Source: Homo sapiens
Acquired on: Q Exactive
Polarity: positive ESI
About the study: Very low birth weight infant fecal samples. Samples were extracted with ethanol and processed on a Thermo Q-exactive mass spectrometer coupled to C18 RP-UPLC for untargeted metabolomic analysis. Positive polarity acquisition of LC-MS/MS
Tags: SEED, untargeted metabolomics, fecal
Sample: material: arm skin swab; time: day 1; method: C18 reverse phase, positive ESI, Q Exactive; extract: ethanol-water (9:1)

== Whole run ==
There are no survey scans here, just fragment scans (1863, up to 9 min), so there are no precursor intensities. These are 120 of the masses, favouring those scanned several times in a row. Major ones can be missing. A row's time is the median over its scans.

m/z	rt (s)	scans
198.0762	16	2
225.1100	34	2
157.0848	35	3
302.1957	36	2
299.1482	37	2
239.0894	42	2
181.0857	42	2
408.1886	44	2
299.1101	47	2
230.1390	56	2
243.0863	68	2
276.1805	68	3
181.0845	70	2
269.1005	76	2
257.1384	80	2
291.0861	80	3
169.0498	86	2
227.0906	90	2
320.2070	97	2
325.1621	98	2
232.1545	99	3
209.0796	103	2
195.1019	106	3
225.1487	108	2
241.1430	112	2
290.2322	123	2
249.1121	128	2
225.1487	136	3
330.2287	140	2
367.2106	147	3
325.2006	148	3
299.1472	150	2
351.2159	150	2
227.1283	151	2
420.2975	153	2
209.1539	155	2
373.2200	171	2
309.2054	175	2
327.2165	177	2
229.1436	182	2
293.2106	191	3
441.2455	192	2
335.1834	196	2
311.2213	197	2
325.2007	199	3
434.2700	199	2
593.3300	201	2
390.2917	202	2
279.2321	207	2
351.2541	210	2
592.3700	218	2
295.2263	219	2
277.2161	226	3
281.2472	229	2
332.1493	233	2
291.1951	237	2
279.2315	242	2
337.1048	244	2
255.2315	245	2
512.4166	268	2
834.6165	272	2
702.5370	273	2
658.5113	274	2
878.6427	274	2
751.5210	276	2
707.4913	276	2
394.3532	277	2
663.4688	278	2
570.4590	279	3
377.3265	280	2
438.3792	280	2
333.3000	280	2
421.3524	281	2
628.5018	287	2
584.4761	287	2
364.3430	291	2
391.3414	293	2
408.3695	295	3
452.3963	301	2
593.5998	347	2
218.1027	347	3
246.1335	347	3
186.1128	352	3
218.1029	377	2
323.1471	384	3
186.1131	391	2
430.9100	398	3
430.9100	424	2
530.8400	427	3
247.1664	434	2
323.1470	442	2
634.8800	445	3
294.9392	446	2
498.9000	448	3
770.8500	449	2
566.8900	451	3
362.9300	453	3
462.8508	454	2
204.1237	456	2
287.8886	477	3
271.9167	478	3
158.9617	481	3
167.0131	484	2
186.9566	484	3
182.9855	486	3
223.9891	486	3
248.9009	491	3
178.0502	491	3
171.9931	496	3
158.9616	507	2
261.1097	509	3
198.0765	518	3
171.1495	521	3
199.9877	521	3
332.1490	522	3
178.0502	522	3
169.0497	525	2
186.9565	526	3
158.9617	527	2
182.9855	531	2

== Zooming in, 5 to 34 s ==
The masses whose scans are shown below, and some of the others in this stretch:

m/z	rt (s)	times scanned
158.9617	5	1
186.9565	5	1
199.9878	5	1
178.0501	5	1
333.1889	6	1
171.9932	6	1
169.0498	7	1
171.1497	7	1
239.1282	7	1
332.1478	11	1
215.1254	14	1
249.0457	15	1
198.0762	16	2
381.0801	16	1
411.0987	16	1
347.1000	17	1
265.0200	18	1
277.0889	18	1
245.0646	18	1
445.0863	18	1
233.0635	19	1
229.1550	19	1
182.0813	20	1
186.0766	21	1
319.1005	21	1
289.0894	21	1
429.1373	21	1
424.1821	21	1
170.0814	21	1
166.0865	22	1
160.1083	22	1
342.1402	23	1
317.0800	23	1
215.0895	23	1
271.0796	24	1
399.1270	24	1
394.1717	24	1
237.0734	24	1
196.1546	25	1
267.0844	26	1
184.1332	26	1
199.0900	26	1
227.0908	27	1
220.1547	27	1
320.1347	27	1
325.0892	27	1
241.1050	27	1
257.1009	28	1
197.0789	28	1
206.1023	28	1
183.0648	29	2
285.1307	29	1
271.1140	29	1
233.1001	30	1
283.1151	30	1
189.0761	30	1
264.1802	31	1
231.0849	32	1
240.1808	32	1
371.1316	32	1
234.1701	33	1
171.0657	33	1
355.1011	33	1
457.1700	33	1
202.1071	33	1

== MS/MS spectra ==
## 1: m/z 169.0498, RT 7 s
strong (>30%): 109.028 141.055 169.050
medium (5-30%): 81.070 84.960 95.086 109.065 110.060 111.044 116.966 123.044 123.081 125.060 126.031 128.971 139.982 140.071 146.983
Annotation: C8H9O4+; most likely C8H8O4 as [M+H]+. No structure assigned.
Annotated peaks: 81.070 = C6H9+ (loss of C2O4) | 109.028 = C6H5O2+ (loss of C2H4O2) | 111.044 = C6H7O2+ (loss of C2H2O2) | 123.044 = C7H7O2+ (loss of CH2O2) | 125.060 = C7H9O2+ (loss of CO2) | 126.031 = C6H6O3+• | 141.055 = C7H9O3+ (loss of CO) | 169.050 = C8H9O4+ (precursor)
Ranked candidates for C8H8O4 [M+H]+: 0.17 2,6-Dimethoxyquinone, COC1=CC(=O)C=C(OC)C1=O | 0.10 2,5-Dimethoxy-1,4-benzoquinone, COC1=CC(=O)C(OC)=CC1=O | 0.04 4,5-dimethoxycyclohexa-3,5-diene-1,2-dione, COC1=CC(=O)C(=O)C=C1OC | 0.04 3,5-dimethoxycyclohexa-3,5-diene-1,2-dione, COC1=CC(=O)C(=O)C(OC)=C1 | 0.03 2,3-Dimethoxy-1,4-benzoquinone, COC1=C(OC)C(=O)C=CC1=O | 0.62 other

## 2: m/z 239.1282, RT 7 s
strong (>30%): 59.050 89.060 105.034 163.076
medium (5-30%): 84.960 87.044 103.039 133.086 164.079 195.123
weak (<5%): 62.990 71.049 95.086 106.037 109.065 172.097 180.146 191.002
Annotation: C13H19O4+; most likely C13H18O4 as [M+H]+. No structure assigned.
Annotated peaks: 59.050 = C3H7O+ (loss of C10H12O3) | 87.044 = C4H7O2+ (loss of C9H12O2) | 89.060 = C4H9O2+ (loss of C9H10O2) | 95.086 = C7H11+ (loss of C6H8O4) | 103.039 = C4H7O3+ (loss of C9H12O) | 105.034 = C7H5O+ (loss of C6H14O3) | 133.086 = C6H13O3+ (loss of C7H6O) | 163.076 = C10H11O2+ (loss of C3H8O2)
Ranked candidates for C13H18O4 [M+H]+: 0.14 2-[2-(2-methoxyethoxy)ethoxy]-1-phenylethanone, COCCOCCOCC(=O)c1ccccc1 | 0.09 1-(2-hydroxypropoxy)propan-2-yl benzoate, CC(O)COCC(C)OC(=O)c1ccccc1 | 0.77 other

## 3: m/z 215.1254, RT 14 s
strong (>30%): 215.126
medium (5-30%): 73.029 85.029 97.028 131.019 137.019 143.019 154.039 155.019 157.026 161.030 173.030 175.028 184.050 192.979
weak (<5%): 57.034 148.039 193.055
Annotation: No annotation.

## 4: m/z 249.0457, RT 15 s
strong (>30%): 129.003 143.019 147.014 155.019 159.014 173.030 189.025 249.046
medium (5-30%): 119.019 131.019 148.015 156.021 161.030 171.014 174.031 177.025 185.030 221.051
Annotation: Mass differences fit CO to 221.051, C2H4O2 to 189.025, CH2O2 + H2O to 185.030. Formula candidates: C6H9N4O7+, score 0.14.

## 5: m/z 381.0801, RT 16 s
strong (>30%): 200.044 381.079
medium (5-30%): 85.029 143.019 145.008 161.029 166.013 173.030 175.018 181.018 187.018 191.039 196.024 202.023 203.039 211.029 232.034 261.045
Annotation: Tentative composition C15H18NaO10+. A better scan would help confirm this.
Annotated peaks: 85.029 = C4H5O2+ | 200.044 = C10H9NaO3+• | 202.023 = C9H7NaO4+• | 232.034 = C10H9NaO5+• | 381.079 = C15H18NaO10+ (precursor)

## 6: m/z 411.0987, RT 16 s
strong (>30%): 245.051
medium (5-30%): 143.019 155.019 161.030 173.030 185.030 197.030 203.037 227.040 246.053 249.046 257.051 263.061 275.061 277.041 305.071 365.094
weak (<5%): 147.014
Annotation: Formula candidates: C12H19N4O12+, score 0.11; C19H20N2NaO5S+, score 0.09.

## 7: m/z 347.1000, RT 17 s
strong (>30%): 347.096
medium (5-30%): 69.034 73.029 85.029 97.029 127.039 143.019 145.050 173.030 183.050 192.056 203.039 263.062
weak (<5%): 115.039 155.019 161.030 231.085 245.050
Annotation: By mass alone: 115.039 C5H7O3+, 85.029 C4H5O2+, 73.029 C3H5O2+, 69.034 C4H5O+.

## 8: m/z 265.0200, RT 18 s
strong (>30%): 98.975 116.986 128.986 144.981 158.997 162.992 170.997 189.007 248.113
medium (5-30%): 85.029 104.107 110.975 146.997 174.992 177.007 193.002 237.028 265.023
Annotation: Reads as calcium adduct ion (CaC11H13O3S+).

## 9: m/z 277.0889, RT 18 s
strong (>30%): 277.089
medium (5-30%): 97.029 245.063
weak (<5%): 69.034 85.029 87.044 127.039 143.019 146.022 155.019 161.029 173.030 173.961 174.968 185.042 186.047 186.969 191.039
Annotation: C9H18NaO8+; most likely C9H18O8 as [M+Na]+. No structure assigned.
Annotated peaks: 69.034 = C4H5O+ | 85.029 = C4H5O2+ | 87.044 = C4H7O2+ (loss of C5H11NaO6) | 97.029 = C5H5O2+ | 127.039 = C6H7O3+ | 185.042 = C6H10NaO5+ (loss of C3H8O3) | 245.063 = C8H14NaO7+ (loss of CH4O) | 277.089 = C9H18NaO8+ (precursor)

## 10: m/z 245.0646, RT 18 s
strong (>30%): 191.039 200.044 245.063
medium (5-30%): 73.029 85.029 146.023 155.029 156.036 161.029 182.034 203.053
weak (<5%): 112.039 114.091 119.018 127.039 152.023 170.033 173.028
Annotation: Tentative composition C8H14NaO7+. A better scan would help confirm this.

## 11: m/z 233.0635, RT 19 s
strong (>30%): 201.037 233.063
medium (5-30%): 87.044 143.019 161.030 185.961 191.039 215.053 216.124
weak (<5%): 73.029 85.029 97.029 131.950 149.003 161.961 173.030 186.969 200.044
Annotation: C7H14NaO7+; most likely C7H14O7 as [M+Na]+. No structure assigned. Likely class: Organooxygen compounds.
Annotated peaks: 73.029 = C3H5O2+ (loss of C4H9NaO5) | 85.029 = C4H5O2+ | 87.044 = C4H7O2+ (loss of C3H7NaO5) | 97.029 = C5H5O2+ | 201.037 = C6H10NaO6+ (loss of CH4O) | 215.053 = C7H12NaO6+ (loss of H2O) | 233.063 = C7H14NaO7+ (precursor)

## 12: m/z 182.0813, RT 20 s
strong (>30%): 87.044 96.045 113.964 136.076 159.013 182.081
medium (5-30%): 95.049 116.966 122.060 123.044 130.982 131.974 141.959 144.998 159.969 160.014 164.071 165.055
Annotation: Tentative composition C9H12NO3+.
Annotated peaks: 87.044 = C4H7O2+ (loss of C5H5NO) | 95.049 = C6H7O+ (loss of C3H5NO2) | 96.045 = C5H6NO+ (loss of C4H6O2) | 122.060 = C7H8NO+ (loss of C2H4O2) | 123.044 = C7H7O2+ (loss of C2H5NO) | 136.076 = C8H10NO+ (loss of CH2O2) | 164.071 = C9H10NO2+ (loss of H2O) | 165.055 = C9H9O3+ (loss of NH3) | 182.081 = C9H12NO3+ (precursor)

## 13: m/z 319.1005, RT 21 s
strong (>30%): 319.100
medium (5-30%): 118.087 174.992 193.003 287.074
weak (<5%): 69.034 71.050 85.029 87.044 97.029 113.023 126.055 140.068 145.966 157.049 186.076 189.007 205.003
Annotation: Tentative composition C11H20NaO9+. A better scan would help confirm this.

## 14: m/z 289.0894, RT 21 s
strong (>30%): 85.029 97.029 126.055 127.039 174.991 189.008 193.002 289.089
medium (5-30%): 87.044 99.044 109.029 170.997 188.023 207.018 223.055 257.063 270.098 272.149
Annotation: Mass differences fit CH4O to 257.063. By mass alone: 87.044 C4H7O2+, 85.029 C4H5O2+.

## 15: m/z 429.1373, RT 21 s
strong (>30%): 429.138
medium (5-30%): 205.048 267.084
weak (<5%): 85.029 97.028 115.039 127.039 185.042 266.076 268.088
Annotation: [M+Na]+ of C17H26O11; a weak lead is COc1cc(C(O)C(O)CO)cc(OC)c1OC1OC(CO)C(O)C(O)C1O or something close to it. Likely class: Organooxygen compounds.
Annotated peaks: 85.029 = C4H5O2+ | 97.028 = C5H5O2+ | 127.039 = C6H7O3+ | 185.042 = C6H10NaO5+ | 205.048 = C9H10NaO4+ | 266.076 = C11H15NaO6+• | 267.084 = C11H16NaO6+ (loss of C6H10O5) | 429.138 = C17H26NaO11+ (precursor)

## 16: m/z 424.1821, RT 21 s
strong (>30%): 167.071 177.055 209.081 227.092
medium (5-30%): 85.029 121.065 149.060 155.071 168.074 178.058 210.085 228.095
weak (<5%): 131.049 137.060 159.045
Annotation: Comes out with scan 15, and the two masses fit one molecule, C17H26O11, as [M+Na]+ there and [M+NH4]+ here. That would make the ion C17H30NO11+.
Annotated peaks: 85.029 = C4H5O2+ | 121.065 = C8H9O+ | 137.060 = C8H9O2+ | 149.060 = C9H9O2+ | 155.071 = C8H11O3+ | 167.071 = C9H11O3+ | 177.055 = C10H9O3+ | 209.081 = C11H13O4+ | 227.092 = C11H15O5+ (loss of C6H15NO6)
Ranked candidates for C17H26O11 [M+NH4]+: 0.15 COc1cc(C(O)C(O)CO)cc(OC)c1OC1OC(CO)C(O)C(O)C1O | 0.13 COc1cc(C(O)C(CO)OC2OC(CO)C(O)C(O)C2O)cc(OC)c1O | 0.12 COc1cc(C(OC2OC(CO)C(O)C(O)C2O)C(O)CO)cc(OC)c1O | 0.03 COc1cc(C(O)C(O)COC2OC(CO)C(O)C(O)C2O)cc(OC)c1O | 0.57 other

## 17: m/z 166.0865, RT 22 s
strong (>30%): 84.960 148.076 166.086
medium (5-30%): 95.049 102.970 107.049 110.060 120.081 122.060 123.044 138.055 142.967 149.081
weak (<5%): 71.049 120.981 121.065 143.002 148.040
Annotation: C9H12NO2+; most likely C9H11NO2 as [M+H]+. No structure assigned.
Annotated peaks: 71.049 = C4H7O+ (loss of C5H5NO) | 95.049 = C6H7O+ (loss of C3H5NO) | 107.049 = C7H7O+ (loss of C2H5NO) | 110.060 = C6H8NO+ (loss of C3H4O) | 120.081 = C8H10N+ (loss of CH2O2) | 121.065 = C8H9O+ (loss of CH3NO) | 122.060 = C7H8NO+ (loss of C2H4O) | 123.044 = C7H7O2+ (loss of C2H5N) | 138.055 = C7H8NO2+ (loss of C2H4) | 148.076 = C9H10NO+ (loss of H2O) | 166.086 = C9H12NO2+ (precursor)

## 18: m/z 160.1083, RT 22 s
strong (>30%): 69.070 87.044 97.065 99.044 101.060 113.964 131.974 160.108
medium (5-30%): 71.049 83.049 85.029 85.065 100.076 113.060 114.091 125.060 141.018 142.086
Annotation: C6H14N3O2+; most likely C6H13N3O2 as [M+H]+. No structure assigned.

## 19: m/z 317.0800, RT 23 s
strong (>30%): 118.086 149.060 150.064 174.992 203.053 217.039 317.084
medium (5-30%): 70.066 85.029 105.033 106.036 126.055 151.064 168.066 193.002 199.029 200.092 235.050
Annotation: By mass alone: 118.086 C5H12NO2+, 85.029 C4H5O2+, 70.066 C4H8N+.

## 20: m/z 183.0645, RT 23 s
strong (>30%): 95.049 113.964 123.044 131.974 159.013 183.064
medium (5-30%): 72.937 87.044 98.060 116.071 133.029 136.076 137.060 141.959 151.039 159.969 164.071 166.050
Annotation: Composition C9H11O4+; not identified further. A better scan would help confirm this. Some main peaks are unassigned, so the spectrum may be mixed.

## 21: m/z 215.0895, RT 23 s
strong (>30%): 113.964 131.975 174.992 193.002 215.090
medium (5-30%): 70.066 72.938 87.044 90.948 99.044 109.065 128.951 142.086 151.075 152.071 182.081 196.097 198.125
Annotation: By mass alone: 87.044 C4H7O2+, 70.066 C4H8N+. Commonly read as 70.066 (proline immonium), though other structures fit.

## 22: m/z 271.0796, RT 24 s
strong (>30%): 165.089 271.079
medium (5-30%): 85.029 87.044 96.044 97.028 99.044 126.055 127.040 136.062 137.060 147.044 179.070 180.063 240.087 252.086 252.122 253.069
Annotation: Mass differences fit H2O to 253.069. By mass alone: 127.040 C6H7O3+, 87.044 C4H7O2+, 85.029 C4H5O2+.

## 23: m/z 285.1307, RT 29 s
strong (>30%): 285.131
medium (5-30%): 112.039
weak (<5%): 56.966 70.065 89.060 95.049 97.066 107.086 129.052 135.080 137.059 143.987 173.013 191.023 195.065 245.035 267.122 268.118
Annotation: By mass alone: 112.039 C5H6NO2+, 89.060 C4H9O2+.

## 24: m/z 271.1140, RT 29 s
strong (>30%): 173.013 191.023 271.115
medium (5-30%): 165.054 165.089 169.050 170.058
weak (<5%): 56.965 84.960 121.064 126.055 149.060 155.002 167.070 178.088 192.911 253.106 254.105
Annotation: Unassigned.

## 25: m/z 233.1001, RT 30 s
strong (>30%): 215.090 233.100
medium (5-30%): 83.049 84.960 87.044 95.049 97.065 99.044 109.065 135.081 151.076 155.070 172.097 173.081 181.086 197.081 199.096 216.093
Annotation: Mass differences fit H2O to 215.090. Formula candidates: C8H18NaO6+, score 0.16.

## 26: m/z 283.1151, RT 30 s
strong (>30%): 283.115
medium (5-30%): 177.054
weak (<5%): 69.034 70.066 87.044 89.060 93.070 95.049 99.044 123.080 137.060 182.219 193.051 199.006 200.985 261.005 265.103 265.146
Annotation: By mass alone: 93.070 C7H9+, 89.060 C4H9O2+, 87.044 C4H7O2+, 70.066 C4H8N+, 69.034 C4H5O+. Commonly read as 89.060 (polyethylene glycol unit), 70.066 (proline immonium), though other structures fit.

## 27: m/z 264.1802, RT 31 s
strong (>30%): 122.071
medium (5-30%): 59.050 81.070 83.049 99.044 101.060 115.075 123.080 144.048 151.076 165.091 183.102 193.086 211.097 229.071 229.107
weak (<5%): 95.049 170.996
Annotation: Tentative composition C12H26NO5+. This ion alone may not settle the call.

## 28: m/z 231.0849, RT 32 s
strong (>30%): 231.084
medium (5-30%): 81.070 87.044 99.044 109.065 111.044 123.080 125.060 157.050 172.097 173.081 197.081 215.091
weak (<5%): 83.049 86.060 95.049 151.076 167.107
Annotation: C8H16NaO6+; most likely C8H16O6 as [M+Na]+. No structure assigned. A better scan would help confirm this.
Annotated peaks: 81.070 = C6H9+ | 83.049 = C5H7O+ | 87.044 = C4H7O2+ (loss of C4H9NaO4) | 95.049 = C6H7O+ | 99.044 = C5H7O2+ | 109.065 = C7H9O+ | 111.044 = C6H7O2+ | 125.060 = C7H9O2+ | 157.050 = C7H9O4+ | 173.081 = C8H13O4+ | 231.084 = C8H16NaO6+ (precursor)

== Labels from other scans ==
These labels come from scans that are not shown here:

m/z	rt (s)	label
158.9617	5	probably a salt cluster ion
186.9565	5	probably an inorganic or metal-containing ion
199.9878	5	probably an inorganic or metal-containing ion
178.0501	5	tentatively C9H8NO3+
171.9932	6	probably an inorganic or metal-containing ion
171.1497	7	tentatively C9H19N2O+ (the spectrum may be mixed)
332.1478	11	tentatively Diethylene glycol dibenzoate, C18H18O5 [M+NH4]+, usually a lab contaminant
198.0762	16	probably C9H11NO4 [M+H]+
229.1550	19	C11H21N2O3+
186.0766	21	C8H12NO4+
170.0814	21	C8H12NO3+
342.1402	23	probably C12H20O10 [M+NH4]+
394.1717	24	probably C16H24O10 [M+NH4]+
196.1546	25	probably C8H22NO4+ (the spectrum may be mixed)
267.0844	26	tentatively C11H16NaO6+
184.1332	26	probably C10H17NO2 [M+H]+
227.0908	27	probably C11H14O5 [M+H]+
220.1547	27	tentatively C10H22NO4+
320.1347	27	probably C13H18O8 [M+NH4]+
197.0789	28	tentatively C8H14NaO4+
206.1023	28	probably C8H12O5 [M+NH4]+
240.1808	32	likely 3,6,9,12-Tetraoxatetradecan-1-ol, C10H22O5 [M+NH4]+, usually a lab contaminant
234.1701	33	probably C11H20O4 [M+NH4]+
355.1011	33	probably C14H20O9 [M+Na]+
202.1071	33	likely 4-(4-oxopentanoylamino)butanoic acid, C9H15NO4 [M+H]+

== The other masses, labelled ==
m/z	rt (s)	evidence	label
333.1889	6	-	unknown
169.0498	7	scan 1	probably C8H8O4 [M+H]+
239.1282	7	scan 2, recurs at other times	probably C13H18O4 [M+H]+ (perhaps background, or a peak's tail)
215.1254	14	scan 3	unknown
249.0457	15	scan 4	unknown
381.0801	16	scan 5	tentatively C15H18NaO10+
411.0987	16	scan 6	unknown
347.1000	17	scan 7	unknown
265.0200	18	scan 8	probably a calcium adduct ion
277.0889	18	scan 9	probably C9H18O8 [M+Na]+
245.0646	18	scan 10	tentatively C8H14NaO7+
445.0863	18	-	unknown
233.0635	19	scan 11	probably C7H14O7 [M+Na]+
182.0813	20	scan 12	tentatively C9H12NO3+
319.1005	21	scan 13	tentatively C11H20NaO9+
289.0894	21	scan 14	unknown
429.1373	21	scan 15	tentatively COc1cc(C(O)C(O)CO)cc(OC)c1OC1OC(CO)C(O)C(O)C1O or an isomer, C17H26O11 [M+Na]+
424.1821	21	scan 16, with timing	probably [M+NH4]+ of the molecule that gives 429.1373 (C17H26O11)
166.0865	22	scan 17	probably C9H11NO2 [M+H]+
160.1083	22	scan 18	probably C6H13N3O2 [M+H]+
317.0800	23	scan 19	unknown
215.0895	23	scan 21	unknown
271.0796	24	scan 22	unknown
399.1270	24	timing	probably [M+Na]+ of the molecule that gives 394.1717 (C16H24O10)
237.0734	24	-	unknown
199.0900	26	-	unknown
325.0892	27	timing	probably [M+Na]+ of the molecule that gives 320.1347 (C13H18O8)
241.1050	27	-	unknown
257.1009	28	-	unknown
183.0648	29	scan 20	probably C9H11O4+ (the spectrum may be mixed)
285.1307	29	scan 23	unknown
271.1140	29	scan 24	unknown
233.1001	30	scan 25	unknown
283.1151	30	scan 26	unknown
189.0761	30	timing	probably [M+H]+ of the molecule that gives 206.1023 (C8H12O5)
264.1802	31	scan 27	tentatively C12H26NO5+
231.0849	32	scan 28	probably C8H16O6 [M+Na]+
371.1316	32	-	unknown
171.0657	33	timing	probably [M+H-H2O]+ of the molecule that gives 206.1023 (C8H12O5)
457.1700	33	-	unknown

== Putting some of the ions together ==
- At 21 s, 2 masses probably come from one molecule, tentatively COc1cc(C(O)C(O)CO)cc(OC)c1OC1OC(CO)C(O)C(O)C1O or an isomer (C17H26O11): 429.1373 [M+Na]+ and 424.1821 [M+NH4]+.
- At 24 s, 2 masses probably come from one molecule, C16H24O10: 394.1717 [M+NH4]+ and 399.1270 [M+Na]+.
- At 27 s, 2 masses probably come from one molecule, C13H18O8: 320.1347 [M+NH4]+ and 325.0892 [M+Na]+.
- At 28 s, 3 masses probably come from one molecule, C8H12O5: 206.1023 [M+NH4]+, 189.0761 [M+H]+ and 171.0657 [M+H-H2O]+.